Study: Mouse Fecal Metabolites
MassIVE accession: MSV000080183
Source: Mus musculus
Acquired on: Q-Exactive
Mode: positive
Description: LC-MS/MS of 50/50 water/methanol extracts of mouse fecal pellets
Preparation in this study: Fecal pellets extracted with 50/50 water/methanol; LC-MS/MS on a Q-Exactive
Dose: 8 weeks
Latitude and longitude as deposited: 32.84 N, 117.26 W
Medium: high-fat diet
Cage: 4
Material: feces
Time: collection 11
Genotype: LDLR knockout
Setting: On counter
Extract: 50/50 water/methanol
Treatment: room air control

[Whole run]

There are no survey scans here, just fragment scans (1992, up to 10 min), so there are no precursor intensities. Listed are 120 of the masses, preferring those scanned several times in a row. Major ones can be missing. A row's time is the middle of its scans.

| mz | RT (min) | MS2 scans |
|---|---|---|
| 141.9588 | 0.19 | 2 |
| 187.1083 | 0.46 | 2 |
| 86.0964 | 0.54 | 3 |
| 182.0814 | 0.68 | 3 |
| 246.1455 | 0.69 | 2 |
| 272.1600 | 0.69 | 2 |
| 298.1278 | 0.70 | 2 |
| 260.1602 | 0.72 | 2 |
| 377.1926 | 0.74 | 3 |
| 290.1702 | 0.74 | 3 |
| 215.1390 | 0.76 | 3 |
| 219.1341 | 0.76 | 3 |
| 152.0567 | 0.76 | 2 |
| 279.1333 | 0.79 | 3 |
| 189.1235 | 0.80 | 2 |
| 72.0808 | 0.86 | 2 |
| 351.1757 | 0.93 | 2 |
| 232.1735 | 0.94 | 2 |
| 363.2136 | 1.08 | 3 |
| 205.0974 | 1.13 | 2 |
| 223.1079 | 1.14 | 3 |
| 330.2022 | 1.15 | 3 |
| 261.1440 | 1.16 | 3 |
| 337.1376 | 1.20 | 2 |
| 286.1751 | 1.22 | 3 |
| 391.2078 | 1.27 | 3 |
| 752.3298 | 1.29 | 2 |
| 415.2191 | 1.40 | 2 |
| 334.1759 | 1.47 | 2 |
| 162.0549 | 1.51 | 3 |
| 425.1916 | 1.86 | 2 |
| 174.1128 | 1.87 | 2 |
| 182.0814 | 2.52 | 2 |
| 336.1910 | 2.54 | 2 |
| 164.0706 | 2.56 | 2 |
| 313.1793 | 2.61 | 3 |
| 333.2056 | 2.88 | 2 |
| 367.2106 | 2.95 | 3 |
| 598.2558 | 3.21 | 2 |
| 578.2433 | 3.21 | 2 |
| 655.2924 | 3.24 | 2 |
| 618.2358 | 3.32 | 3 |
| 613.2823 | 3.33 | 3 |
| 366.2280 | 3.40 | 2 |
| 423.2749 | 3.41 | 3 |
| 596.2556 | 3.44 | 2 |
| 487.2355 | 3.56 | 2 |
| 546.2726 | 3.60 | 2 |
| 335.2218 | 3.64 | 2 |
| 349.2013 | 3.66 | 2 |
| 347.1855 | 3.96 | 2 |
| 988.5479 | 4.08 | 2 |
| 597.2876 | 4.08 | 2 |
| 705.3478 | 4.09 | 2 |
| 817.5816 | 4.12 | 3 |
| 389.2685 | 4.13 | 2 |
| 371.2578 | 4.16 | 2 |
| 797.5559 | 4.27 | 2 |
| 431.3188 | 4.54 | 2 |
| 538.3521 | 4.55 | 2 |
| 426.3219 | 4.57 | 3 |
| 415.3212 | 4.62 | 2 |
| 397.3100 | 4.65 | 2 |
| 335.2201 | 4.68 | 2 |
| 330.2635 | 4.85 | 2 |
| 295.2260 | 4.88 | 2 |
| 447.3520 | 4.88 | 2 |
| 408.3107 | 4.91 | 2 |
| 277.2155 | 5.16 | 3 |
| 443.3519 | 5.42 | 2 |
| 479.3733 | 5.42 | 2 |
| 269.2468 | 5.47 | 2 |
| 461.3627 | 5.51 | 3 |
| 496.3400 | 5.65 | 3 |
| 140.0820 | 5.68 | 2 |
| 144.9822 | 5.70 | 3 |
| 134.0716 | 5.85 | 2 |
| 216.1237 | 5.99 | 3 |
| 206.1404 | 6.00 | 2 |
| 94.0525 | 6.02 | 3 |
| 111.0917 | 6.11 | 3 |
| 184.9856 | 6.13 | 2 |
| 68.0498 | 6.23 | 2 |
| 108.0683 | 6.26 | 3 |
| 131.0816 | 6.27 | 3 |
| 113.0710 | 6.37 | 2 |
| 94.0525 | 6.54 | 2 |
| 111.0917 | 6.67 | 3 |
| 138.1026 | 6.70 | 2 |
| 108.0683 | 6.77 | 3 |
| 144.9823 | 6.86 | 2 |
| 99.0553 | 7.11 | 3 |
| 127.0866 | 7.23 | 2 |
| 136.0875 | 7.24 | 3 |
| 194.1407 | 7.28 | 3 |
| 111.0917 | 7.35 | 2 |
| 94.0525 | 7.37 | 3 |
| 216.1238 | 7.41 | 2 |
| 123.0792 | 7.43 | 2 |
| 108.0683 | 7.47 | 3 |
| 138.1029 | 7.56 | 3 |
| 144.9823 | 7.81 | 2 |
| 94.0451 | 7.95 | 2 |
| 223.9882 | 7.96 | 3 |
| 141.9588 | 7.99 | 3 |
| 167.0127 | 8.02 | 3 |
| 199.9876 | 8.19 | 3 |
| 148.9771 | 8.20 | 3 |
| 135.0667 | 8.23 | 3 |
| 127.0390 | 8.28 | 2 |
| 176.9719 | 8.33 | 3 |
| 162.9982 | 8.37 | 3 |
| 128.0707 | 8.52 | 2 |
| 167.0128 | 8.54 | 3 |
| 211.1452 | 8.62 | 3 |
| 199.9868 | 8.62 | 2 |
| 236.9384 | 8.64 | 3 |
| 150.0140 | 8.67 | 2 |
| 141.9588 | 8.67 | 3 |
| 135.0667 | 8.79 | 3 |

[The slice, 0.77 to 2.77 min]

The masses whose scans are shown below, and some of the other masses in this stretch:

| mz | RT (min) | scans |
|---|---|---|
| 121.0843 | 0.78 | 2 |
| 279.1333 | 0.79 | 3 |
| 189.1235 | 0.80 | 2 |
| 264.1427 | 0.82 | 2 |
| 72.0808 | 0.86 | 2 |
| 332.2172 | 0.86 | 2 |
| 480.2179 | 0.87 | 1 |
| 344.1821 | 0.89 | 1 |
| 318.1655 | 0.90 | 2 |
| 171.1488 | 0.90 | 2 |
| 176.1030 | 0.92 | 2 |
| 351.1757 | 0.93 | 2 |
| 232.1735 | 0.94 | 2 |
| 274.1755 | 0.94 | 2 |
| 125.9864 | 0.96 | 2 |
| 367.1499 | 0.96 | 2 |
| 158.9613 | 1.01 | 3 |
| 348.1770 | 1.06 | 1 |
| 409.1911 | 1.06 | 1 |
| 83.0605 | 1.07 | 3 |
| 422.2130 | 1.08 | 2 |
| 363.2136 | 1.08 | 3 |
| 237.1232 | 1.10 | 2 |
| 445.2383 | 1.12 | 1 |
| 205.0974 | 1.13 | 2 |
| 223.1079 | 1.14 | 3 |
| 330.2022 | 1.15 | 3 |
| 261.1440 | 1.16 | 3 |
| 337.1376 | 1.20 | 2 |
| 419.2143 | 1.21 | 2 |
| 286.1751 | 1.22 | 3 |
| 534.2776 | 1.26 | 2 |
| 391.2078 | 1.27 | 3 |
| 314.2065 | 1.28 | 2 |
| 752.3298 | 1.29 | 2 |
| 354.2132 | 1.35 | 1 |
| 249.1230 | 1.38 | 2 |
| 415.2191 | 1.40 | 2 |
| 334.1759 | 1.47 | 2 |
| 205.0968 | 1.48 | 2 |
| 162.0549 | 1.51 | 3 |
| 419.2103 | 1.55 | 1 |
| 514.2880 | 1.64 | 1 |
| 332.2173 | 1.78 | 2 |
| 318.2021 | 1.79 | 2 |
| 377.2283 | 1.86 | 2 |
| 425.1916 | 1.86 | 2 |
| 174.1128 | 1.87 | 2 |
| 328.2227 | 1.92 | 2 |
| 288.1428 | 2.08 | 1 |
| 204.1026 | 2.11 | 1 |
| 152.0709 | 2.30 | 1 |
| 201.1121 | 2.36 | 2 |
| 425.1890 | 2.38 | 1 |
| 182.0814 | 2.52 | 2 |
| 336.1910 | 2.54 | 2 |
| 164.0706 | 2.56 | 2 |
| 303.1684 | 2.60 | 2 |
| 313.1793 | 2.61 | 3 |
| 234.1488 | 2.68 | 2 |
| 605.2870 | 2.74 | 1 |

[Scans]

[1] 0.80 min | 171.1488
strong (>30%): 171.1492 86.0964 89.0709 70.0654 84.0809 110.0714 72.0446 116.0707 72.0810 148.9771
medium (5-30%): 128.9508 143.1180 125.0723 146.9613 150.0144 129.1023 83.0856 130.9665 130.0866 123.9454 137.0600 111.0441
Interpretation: C9H19N2O+; most likely C9H18N2O as [M+H]+. No structure assigned.
Fragment ions:
  171.1492 = C9H19N2O+ (precursor)
  143.1180 = C7H15N2O+ (loss of C2H4)
  129.1023 = C6H13N2O+ (loss of C3H6)
  89.0709 = C3H9N2O+ (loss of C6H10)
  86.0964 = C5H12N+ (loss of C4H7NO)
  84.0809 = C5H10N+ (loss of C4H9NO)
  83.0856 = C6H11+ (loss of C3H8N2O)
  72.0810 = C4H10N+ (loss of C5H9NO)
  72.0446 = C3H6NO+ (loss of C6H13N)
  70.0654 = C4H8N+ (loss of C5H11NO)

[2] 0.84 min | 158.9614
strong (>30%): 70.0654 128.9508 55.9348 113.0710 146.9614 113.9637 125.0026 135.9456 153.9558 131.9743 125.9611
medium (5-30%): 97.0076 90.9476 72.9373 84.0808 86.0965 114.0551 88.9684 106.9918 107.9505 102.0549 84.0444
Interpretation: Likely salt cluster ion.

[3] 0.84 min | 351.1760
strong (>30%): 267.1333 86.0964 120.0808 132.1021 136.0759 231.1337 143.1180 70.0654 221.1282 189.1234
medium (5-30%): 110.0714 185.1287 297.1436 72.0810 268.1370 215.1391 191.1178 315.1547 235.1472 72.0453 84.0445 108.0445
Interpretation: C14H27N2O8+; most likely C14H26N2O8 as [M+H]+. No structure assigned.
Fragment ions:
  315.1547 = C14H23N2O6+ (loss of 2 H2O)
  297.1436 = C14H21N2O5+ (loss of 3 H2O)
  267.1333 = C13H19N2O4+
  231.1337 = C10H19N2O4+ (loss of C4H8O4)
  221.1282 = C12H17N2O2+
  215.1391 = C10H19N2O3+ (loss of C4H8O5)
  191.1178 = C11H15N2O+
  189.1234 = C8H17N2O3+ (loss of C6H10O5)
  185.1287 = C9H17N2O2+ (loss of C5H10O6)
  143.1180 = C7H15N2O+
  136.0759 = C8H10NO+
  132.1021 = C6H14NO2+
  120.0808 = C8H10N+
  108.0445 = C6H6NO+
  86.0964 = C5H12N+
  84.0445 = C4H6NO+
  72.0810 = C4H10N+
  72.0453 = C3H6NO+
  70.0654 = C4H8N+

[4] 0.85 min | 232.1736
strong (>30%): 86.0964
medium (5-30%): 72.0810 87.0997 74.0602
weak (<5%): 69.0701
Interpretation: Tentatively H-Ile-Val-OH, CCC(C)C(N)C(=O)NC(C(=O)O)C(C)C or a related isomer (C11H22N2O3, [M+H]+). Class: Carboxylic acids and derivatives. The selected precursor is its M+1 isotope peak.

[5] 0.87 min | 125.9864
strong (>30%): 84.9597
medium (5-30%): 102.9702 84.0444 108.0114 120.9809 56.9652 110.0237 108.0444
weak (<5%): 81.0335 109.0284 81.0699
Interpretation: Reads as calcium adduct ion (CaC3H4NO2+).

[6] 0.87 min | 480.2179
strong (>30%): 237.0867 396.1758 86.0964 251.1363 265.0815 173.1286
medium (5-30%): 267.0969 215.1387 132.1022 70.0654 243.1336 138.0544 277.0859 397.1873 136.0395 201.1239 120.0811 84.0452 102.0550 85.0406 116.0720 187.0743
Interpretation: By mass alone: 120.0811 C8H10N+, 102.0550 C4H8NO2+, 86.0964 C5H12N+, 85.0406 C3H5N2O+, 84.0452 C4H6NO+, 70.0654 C4H8N+. No confident formula. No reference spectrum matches.

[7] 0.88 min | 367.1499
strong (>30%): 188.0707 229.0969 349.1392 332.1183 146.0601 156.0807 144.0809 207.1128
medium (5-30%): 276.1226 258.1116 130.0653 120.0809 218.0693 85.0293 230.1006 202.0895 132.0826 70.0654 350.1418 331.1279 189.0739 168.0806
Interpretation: [M+H]+ of C17H22N2O7; probably 1-beta-D-Glucopyranosyl-L-tryptophan, NC(Cc1cn(C2OC(CO)C(O)C(O)C2O)c2ccccc12)C(=O)O or a near isomer.
Fragment ions:
  349.1392 = C17H21N2O6+ (loss of H2O)
  331.1279 = C17H19N2O5+ (loss of 2 H2O)
  276.1226 = C15H18NO4+ (loss of C2H5NO3)
  258.1116 = C15H16NO3+ (loss of C2H7NO4)
  229.0969 = C13H13N2O2+ (loss of C4H10O5)
  218.0693 = C11H10N2O3+•
  207.1128 = C11H15N2O2+ (loss of C6H8O5)
  188.0707 = C11H10NO2+ (loss of C6H13NO5)
  168.0806 = C12H10N+ (loss of C5H13NO7)
  156.0807 = C11H10N+
  146.0601 = C9H8NO+
  144.0809 = C10H10N+
  130.0653 = C9H8N+
  120.0809 = C8H10N+
  85.0293 = C4H5O2+
  70.0654 = C4H8N+

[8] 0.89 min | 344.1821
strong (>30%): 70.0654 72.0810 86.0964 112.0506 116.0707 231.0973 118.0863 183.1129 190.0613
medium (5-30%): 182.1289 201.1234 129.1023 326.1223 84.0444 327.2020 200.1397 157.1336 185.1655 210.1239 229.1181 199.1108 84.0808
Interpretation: Tentatively Leu-Asp-Pro, CC(C)CC(N)C(=O)NC(CC(=O)O)C(=O)N1CCCC1C(=O)O or a related isomer (C15H25N3O6, [M+H]+).
Ranked candidates for C15H25N3O6 [M+H]+:
  Leu-Asp-Pro, CC(C)CC(N)C(=O)NC(CC(=O)O)C(=O)N1CCCC1C(=O)O 0.18
  Ile-Asp-Pro, CCC(C)C(N)C(=O)NC(CC(=O)O)C(=O)N1CCCC1C(=O)O 0.08
  not listed 0.74
Fragment ions:
  231.0973 = C9H15N2O5+ (loss of C6H11NO)
  229.1181 = C10H17N2O4+ (loss of C5H9NO2)
  210.1239 = C10H16N3O2+ (loss of C5H10O4)
  201.1234 = C9H17N2O3+ (loss of C6H9NO3)
  200.1397 = C9H18N3O2+ (loss of C6H8O4)
  199.1108 = C14H15O+
  185.1655 = C10H21N2O+ (loss of C5H5NO5)
  183.1129 = C9H15N2O2+ (loss of C6H11NO4)
  182.1289 = C9H16N3O+ (loss of C6H10O5)
  157.1336 = C8H17N2O+ (loss of C7H9NO5)
  129.1023 = C6H13N2O+
  118.0863 = C5H12NO2+
  116.0707 = C5H10NO2+
  112.0506 = C4H6N3O+
  86.0964 = C5H12N+
  84.0808 = C5H10N+
  84.0444 = C4H6NO+
  72.0810 = C4H10N+
  70.0654 = C4H8N+

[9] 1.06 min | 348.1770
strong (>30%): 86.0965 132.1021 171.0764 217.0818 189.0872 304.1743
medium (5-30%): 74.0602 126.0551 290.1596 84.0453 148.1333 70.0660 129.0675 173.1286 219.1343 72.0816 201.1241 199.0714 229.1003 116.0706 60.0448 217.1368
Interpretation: Tentatively Thr-Asp-Ile, CCC(C)C(NC(=O)C(CC(=O)O)NC(=O)C(N)C(C)O)C(=O)O or a related isomer (C14H25N3O7, [M+H]+). This scan alone may not settle the call.
Ranked candidates for C14H25N3O7 [M+H]+:
  Thr-Asp-Ile, CCC(C)C(NC(=O)C(CC(=O)O)NC(=O)C(N)C(C)O)C(=O)O 0.24
  Thr-Asp-Leu, CC(C)CC(NC(=O)C(CC(=O)O)NC(=O)C(N)C(C)O)C(=O)O 0.08
  not listed 0.68
Fragment ions:
  290.1596 = C13H24NO6+ (loss of CH2N2O)
  219.1343 = C9H19N2O4+ (loss of C5H7NO3)
  217.0818 = C8H13N2O5+ (loss of C6H13NO2)
  201.1241 = C9H17N2O3+ (loss of C5H9NO4)
  199.0714 = C8H11N2O4+ (loss of C6H15NO3)
  189.0872 = C7H13N2O4+ (loss of C7H13NO3)
  173.1286 = C8H17N2O2+ (loss of C6H9NO5)
  171.0764 = C7H11N2O3+ (loss of C7H15NO4)
  148.1333 = C7H18NO2+
  132.1021 = C6H14NO2+
  126.0551 = C6H8NO2+
  116.0706 = C5H10NO2+
  86.0965 = C5H12N+
  84.0453 = C4H6NO+
  74.0602 = C3H8NO+
  72.0816 = C4H10N+
  70.0660 = C4H8N+
  60.0448 = C2H6NO+

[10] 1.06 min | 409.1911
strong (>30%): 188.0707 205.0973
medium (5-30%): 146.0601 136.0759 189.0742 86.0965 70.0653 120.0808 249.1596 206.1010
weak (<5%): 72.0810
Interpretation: By mass alone: 120.0808 C8H10N+, 86.0965 C5H12N+, 70.0653 C4H8N+. No confident formula. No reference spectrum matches.

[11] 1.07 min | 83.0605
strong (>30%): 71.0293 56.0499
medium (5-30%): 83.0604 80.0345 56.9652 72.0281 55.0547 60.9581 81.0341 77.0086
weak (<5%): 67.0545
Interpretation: Ion formula probably C4H7N2+. This spectrum alone may not be enough to confirm it. Some main peaks are unassigned, so the spectrum may be mixed.

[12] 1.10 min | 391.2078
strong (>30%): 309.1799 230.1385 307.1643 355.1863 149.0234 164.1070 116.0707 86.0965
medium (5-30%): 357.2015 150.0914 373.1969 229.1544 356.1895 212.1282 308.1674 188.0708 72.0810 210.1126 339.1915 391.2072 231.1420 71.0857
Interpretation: C17H31N2O8+; most likely C17H30N2O8 as [M+H]+. No structure assigned.
Ranked candidates for C17H30N2O8 [M+H]+:
  CC(C)CC(NCC(=O)C(O)C(O)C(O)CO)C(=O)N1CCCC1C(=O)O (in silico) 0.17
  CCC(C)C(NCC(=O)C(O)C(O)C(O)CO)C(=O)N1CCCC1C(=O)O (in silico) 0.03
  not listed 0.80
Fragment ions:
  391.2072 = C17H31N2O8+ (precursor)
  373.1969 = C17H29N2O7+ (loss of H2O)
  355.1863 = C17H27N2O6+ (loss of 2 H2O)
  309.1799 = C16H25N2O4+
  307.1643 = C16H23N2O4+
  230.1385 = C11H20NO4+ (loss of C6H11NO4)
  229.1544 = C11H21N2O3+ (loss of C6H10O5)
  212.1282 = C11H18NO3+ (loss of C6H13NO5)
  210.1126 = C11H16NO3+ (loss of C6H15NO5)
  188.0708 = C11H10NO2+
  164.1070 = C10H14NO+
  150.0914 = C9H12NO+
  149.0234 = C8H5O3+
  116.0707 = C5H10NO2+
  86.0965 = C5H12N+
  72.0810 = C4H10N+
  71.0857 = C5H11+

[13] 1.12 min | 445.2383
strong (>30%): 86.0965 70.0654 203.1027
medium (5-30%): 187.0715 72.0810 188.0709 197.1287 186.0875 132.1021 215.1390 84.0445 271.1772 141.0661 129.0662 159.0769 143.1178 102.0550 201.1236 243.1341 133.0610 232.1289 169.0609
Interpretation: By mass alone: 102.0550 C4H8NO2+, 86.0965 C5H12N+, 84.0445 C4H6NO+, 72.0810 C4H10N+, 70.0654 C4H8N+. No confident formula. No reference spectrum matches.

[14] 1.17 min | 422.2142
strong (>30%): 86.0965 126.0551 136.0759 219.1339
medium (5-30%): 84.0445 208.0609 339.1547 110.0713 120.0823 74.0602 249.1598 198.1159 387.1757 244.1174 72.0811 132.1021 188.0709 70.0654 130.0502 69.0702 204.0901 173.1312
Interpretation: Losses from the precursor: H2O + NH3 to 387.1757, C8H13NO5 to 219.1339. By mass alone: 130.0502 C5H8NO3+, 86.0965 C5H12N+, 84.0445 C4H6NO+, 74.0602 C3H8NO+, 72.0811 C4H10N+, 70.0654 C4H8N+, 69.0702 C5H9+. No confident formula. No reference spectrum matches.

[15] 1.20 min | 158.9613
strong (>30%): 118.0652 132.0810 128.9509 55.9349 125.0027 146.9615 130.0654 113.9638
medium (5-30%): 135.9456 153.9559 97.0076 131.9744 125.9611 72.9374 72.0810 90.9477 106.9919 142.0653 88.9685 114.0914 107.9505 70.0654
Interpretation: Likely salt cluster ion.

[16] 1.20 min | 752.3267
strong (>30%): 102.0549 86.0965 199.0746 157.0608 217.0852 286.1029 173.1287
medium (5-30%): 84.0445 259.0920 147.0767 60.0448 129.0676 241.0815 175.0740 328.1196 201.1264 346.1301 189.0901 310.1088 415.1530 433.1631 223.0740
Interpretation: Ion formula probably C29H50N7O16+.
Fragment ions:
  415.1530 = C14H27N2O12+
  217.0852 = C13H13O3+
  201.1264 = C14H17O+
  199.0746 = C13H11O2+
  189.0901 = C12H13O2+
  173.1287 = C8H17N2O2+
  157.0608 = C6H9N2O3+
  147.0767 = C5H11N2O3+
  102.0549 = C4H8NO2+
  86.0965 = C5H12N+
  84.0445 = C4H6NO+
  60.0448 = C2H6NO+

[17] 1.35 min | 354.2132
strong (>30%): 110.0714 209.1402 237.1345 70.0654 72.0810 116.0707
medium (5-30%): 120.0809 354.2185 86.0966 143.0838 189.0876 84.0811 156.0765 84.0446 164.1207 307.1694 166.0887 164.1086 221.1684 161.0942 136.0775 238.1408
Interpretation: C16H28N5O4+; most likely C16H27N5O4 as [M+H]+. No structure assigned. Class: Polypeptides.
Fragment ions:
  237.1345 = C11H17N4O2+ (loss of C5H11NO2)
  209.1402 = C10H17N4O+ (loss of C6H11NO3)
  189.0876 = C7H13N2O4+ (loss of C9H15N3)
  164.1207 = C11H16O+•
  161.0942 = C9H11N3+•
  156.0765 = C6H10N3O2+ (loss of C10H18N2O2)
  120.0809 = C8H10N+
  116.0707 = C5H10NO2+
  110.0714 = C5H8N3+
  86.0966 = C5H12N+
  84.0811 = C5H10N+
  84.0446 = C4H6NO+
  72.0810 = C4H10N+
  70.0654 = C4H8N+

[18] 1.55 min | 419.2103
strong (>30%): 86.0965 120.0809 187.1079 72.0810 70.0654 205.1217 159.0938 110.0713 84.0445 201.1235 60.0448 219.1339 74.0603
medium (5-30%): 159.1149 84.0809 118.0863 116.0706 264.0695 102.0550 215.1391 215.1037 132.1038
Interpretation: C17H31N4O8+; most likely C17H30N4O8 as [M+H]+. No structure assigned.
Fragment ions:
  219.1339 = C9H19N2O4+
  215.1391 = C10H19N2O3+
  215.1037 = C9H15N2O4+
  205.1217 = C13H17O2+
  201.1235 = C9H17N2O3+
  187.1079 = C8H15N2O3+
  120.0809 = C8H10N+
  118.0863 = C5H12NO2+
  116.0706 = C5H10NO2+
  110.0713 = C5H8N3+
  102.0550 = C4H8NO2+
  86.0965 = C5H12N+
  84.0809 = C5H10N+
  84.0445 = C4H6NO+
  74.0603 = C3H8NO+
  72.0810 = C4H10N+
  70.0654 = C4H8N+
  60.0448 = C2H6NO+

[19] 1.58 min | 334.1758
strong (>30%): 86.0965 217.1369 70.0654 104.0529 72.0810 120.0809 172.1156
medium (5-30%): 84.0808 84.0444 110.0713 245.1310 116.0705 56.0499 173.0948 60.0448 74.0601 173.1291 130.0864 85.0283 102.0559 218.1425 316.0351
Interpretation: C14H28N3O4S+; most likely C14H27N3O4S as [M+H]+. No structure assigned.
Fragment ions:
  245.1310 = C11H21N2O2S+ (loss of C3H7NO2)
  217.1369 = C10H21N2OS+ (loss of C4H7NO3)
  173.1291 = C8H17N2O2+ (loss of C6H11NO2S)
  172.1156 = C9H18NS+ (loss of C5H10N2O4)
  130.0864 = C6H12NO2+
  120.0809 = C8H10N+
  116.0705 = C5H10NO2+
  110.0713 = C5H8N3+
  104.0529 = C4H10NS+
  102.0559 = C4H8NO2+
  86.0965 = C5H12N+
  85.0283 = C4H5O2+
  84.0808 = C5H10N+
  84.0444 = C4H6NO+
  74.0601 = C3H8NO+
  72.0810 = C4H10N+
  70.0654 = C4H8N+
  60.0448 = C2H6NO+
  56.0499 = C3H6N+

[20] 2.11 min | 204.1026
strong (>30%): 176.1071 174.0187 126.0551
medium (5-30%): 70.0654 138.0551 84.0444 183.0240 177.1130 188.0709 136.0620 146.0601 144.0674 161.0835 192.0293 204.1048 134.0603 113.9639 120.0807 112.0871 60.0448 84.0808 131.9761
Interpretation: Ion formula probably C12H14NO2+.
Fragment ions:
  188.0709 = C11H10NO2+ (loss of CH4)
  176.1071 = C11H14NO+ (loss of CO)
  161.0835 = C10H11NO+•
  146.0601 = C9H8NO+ (loss of C3H6O)
  138.0551 = C7H8NO2+ (loss of C5H6)
  134.0603 = C8H8NO+ (loss of C4H6O)
  126.0551 = C6H8NO2+ (loss of C6H6)
  120.0807 = C8H10N+ (loss of C4H4O2)
  84.0808 = C5H10N+ (loss of C7H4O2)
  84.0444 = C4H6NO+ (loss of C8H8O)
  70.0654 = C4H8N+ (loss of C8H6O2)
  60.0448 = C2H6NO+ (loss of C10H8O)

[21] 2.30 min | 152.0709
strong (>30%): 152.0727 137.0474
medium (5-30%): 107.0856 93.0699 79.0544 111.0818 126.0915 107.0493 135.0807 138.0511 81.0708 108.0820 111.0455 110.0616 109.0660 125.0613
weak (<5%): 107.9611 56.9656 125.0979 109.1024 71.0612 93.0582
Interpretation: Losses from the precursor: CH3NO to 107.0493. Formula candidates: C8H10NO2+ 0.90. If right, neutral C8H9NO2, [M+H]+. If C8H10NO2+: assigned product ions: 109.0660 C7H9O+, 108.0820 C7H10N+, 107.0493 C7H7O+, 93.0699 C7H9+, 81.0708 C6H9+, 79.0544 C6H7+. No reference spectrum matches.

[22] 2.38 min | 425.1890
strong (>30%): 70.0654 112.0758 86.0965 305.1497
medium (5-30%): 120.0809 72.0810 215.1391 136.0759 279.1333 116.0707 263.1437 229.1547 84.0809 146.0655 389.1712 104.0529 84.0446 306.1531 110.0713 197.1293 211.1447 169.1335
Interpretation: Losses from the precursor: C6H10O4 to 279.1333. By mass alone: 120.0809 C8H10N+, 116.0707 C5H10NO2+, 86.0965 C5H12N+, 84.0809 C5H10N+, 84.0446 C4H6NO+, 72.0810 C4H10N+, 70.0654 C4H8N+. No confident formula. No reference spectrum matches.

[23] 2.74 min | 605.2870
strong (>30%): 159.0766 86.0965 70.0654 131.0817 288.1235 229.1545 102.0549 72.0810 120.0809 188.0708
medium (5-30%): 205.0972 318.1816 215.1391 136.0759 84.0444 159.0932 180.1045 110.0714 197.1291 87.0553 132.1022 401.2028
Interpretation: By mass alone: 120.0809 C8H10N+, 102.0549 C4H8NO2+, 87.0553 C3H7N2O+, 86.0965 C5H12N+, 84.0444 C4H6NO+, 72.0810 C4H10N+, 70.0654 C4H8N+. No confident formula. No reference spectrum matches.

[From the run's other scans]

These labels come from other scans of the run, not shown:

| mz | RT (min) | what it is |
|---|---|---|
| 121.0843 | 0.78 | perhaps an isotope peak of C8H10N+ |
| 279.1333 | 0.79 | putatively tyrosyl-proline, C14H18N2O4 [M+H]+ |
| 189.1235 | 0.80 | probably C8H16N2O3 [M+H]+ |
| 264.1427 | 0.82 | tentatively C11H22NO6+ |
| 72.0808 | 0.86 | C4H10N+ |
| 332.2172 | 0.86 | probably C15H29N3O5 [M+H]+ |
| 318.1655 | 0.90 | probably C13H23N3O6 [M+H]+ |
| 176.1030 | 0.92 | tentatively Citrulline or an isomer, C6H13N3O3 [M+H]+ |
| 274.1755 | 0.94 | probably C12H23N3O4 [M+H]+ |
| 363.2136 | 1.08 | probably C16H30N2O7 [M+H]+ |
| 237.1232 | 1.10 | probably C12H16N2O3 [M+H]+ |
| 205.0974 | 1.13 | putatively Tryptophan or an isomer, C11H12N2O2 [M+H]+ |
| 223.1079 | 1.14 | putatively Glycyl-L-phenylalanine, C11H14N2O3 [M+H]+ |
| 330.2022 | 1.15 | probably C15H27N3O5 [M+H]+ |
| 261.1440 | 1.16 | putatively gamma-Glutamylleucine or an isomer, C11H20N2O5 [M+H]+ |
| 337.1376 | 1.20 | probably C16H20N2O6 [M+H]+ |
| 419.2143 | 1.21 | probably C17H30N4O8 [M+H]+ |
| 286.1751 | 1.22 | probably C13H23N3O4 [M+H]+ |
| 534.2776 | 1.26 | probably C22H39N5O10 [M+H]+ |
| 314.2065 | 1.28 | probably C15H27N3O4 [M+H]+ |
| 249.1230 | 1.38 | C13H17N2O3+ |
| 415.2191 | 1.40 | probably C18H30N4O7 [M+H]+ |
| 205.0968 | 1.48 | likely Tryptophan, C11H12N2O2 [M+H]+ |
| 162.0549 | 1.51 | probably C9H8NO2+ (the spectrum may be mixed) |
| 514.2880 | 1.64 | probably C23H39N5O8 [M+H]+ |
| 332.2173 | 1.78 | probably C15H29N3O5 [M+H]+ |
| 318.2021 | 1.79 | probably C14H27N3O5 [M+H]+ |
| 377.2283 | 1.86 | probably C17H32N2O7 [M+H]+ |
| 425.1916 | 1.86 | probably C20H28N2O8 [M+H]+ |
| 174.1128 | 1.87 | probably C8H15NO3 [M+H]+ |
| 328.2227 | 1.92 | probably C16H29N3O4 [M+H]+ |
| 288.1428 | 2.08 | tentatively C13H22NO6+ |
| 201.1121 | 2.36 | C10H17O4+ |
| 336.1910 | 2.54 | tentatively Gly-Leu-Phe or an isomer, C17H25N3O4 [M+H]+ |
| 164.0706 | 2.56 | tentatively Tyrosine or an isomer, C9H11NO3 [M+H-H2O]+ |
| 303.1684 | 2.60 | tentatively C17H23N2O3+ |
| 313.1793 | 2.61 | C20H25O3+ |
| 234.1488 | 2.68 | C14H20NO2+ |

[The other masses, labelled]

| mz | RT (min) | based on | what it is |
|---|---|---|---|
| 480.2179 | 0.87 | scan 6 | unknown |
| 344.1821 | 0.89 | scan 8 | tentatively Leu-Asp-Pro or an isomer, C15H25N3O6 [M+H]+ |
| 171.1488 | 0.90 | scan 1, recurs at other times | probably C9H18N2O [M+H]+ (perhaps background, or a peak's tail) |
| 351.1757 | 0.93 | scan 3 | probably C14H26N2O8 [M+H]+ |
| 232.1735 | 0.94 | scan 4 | perhaps an isotope peak of C11H23N2O3+ |
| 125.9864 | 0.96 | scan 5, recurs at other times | probably a calcium adduct ion (perhaps background, or a peak's tail) |
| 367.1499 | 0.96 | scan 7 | likely 1-beta-D-Glucopyranosyl-L-tryptophan or an isomer, C17H22N2O7 [M+H]+ |
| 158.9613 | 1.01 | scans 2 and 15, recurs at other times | probably a salt cluster ion (perhaps background, or a peak's tail) |
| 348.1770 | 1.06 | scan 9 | tentatively Thr-Asp-Ile or an isomer, C14H25N3O7 [M+H]+ |
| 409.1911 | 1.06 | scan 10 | unknown |
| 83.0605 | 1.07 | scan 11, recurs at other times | tentatively C4H7N2+ (the spectrum may be mixed) (perhaps background, or a peak's tail) |
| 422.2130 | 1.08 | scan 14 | unknown |
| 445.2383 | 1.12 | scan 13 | unknown |
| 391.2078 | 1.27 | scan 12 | probably C17H30N2O8 [M+H]+ |
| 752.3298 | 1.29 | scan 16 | tentatively C29H50N7O16+ |
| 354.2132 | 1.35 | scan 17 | probably C16H27N5O4 [M+H]+ |
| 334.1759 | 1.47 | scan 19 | probably C14H27N3O4S [M+H]+ |
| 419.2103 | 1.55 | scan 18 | probably C17H30N4O8 [M+H]+ |
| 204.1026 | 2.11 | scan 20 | tentatively C12H14NO2+ |
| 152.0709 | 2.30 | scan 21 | unknown |
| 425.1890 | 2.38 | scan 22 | unknown |
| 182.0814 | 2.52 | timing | probably [M+H]+ of the molecule that gives 164.0706 (tentatively Tyrosine or an isomer) |
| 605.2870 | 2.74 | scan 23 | unknown |

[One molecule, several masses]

- At 2.56 min, 2 masses probably come from one molecule, tentatively Tyrosine or an isomer (C9H11NO3): 164.0706 [M+H-H2O]+ and 182.0814 [M+H]+.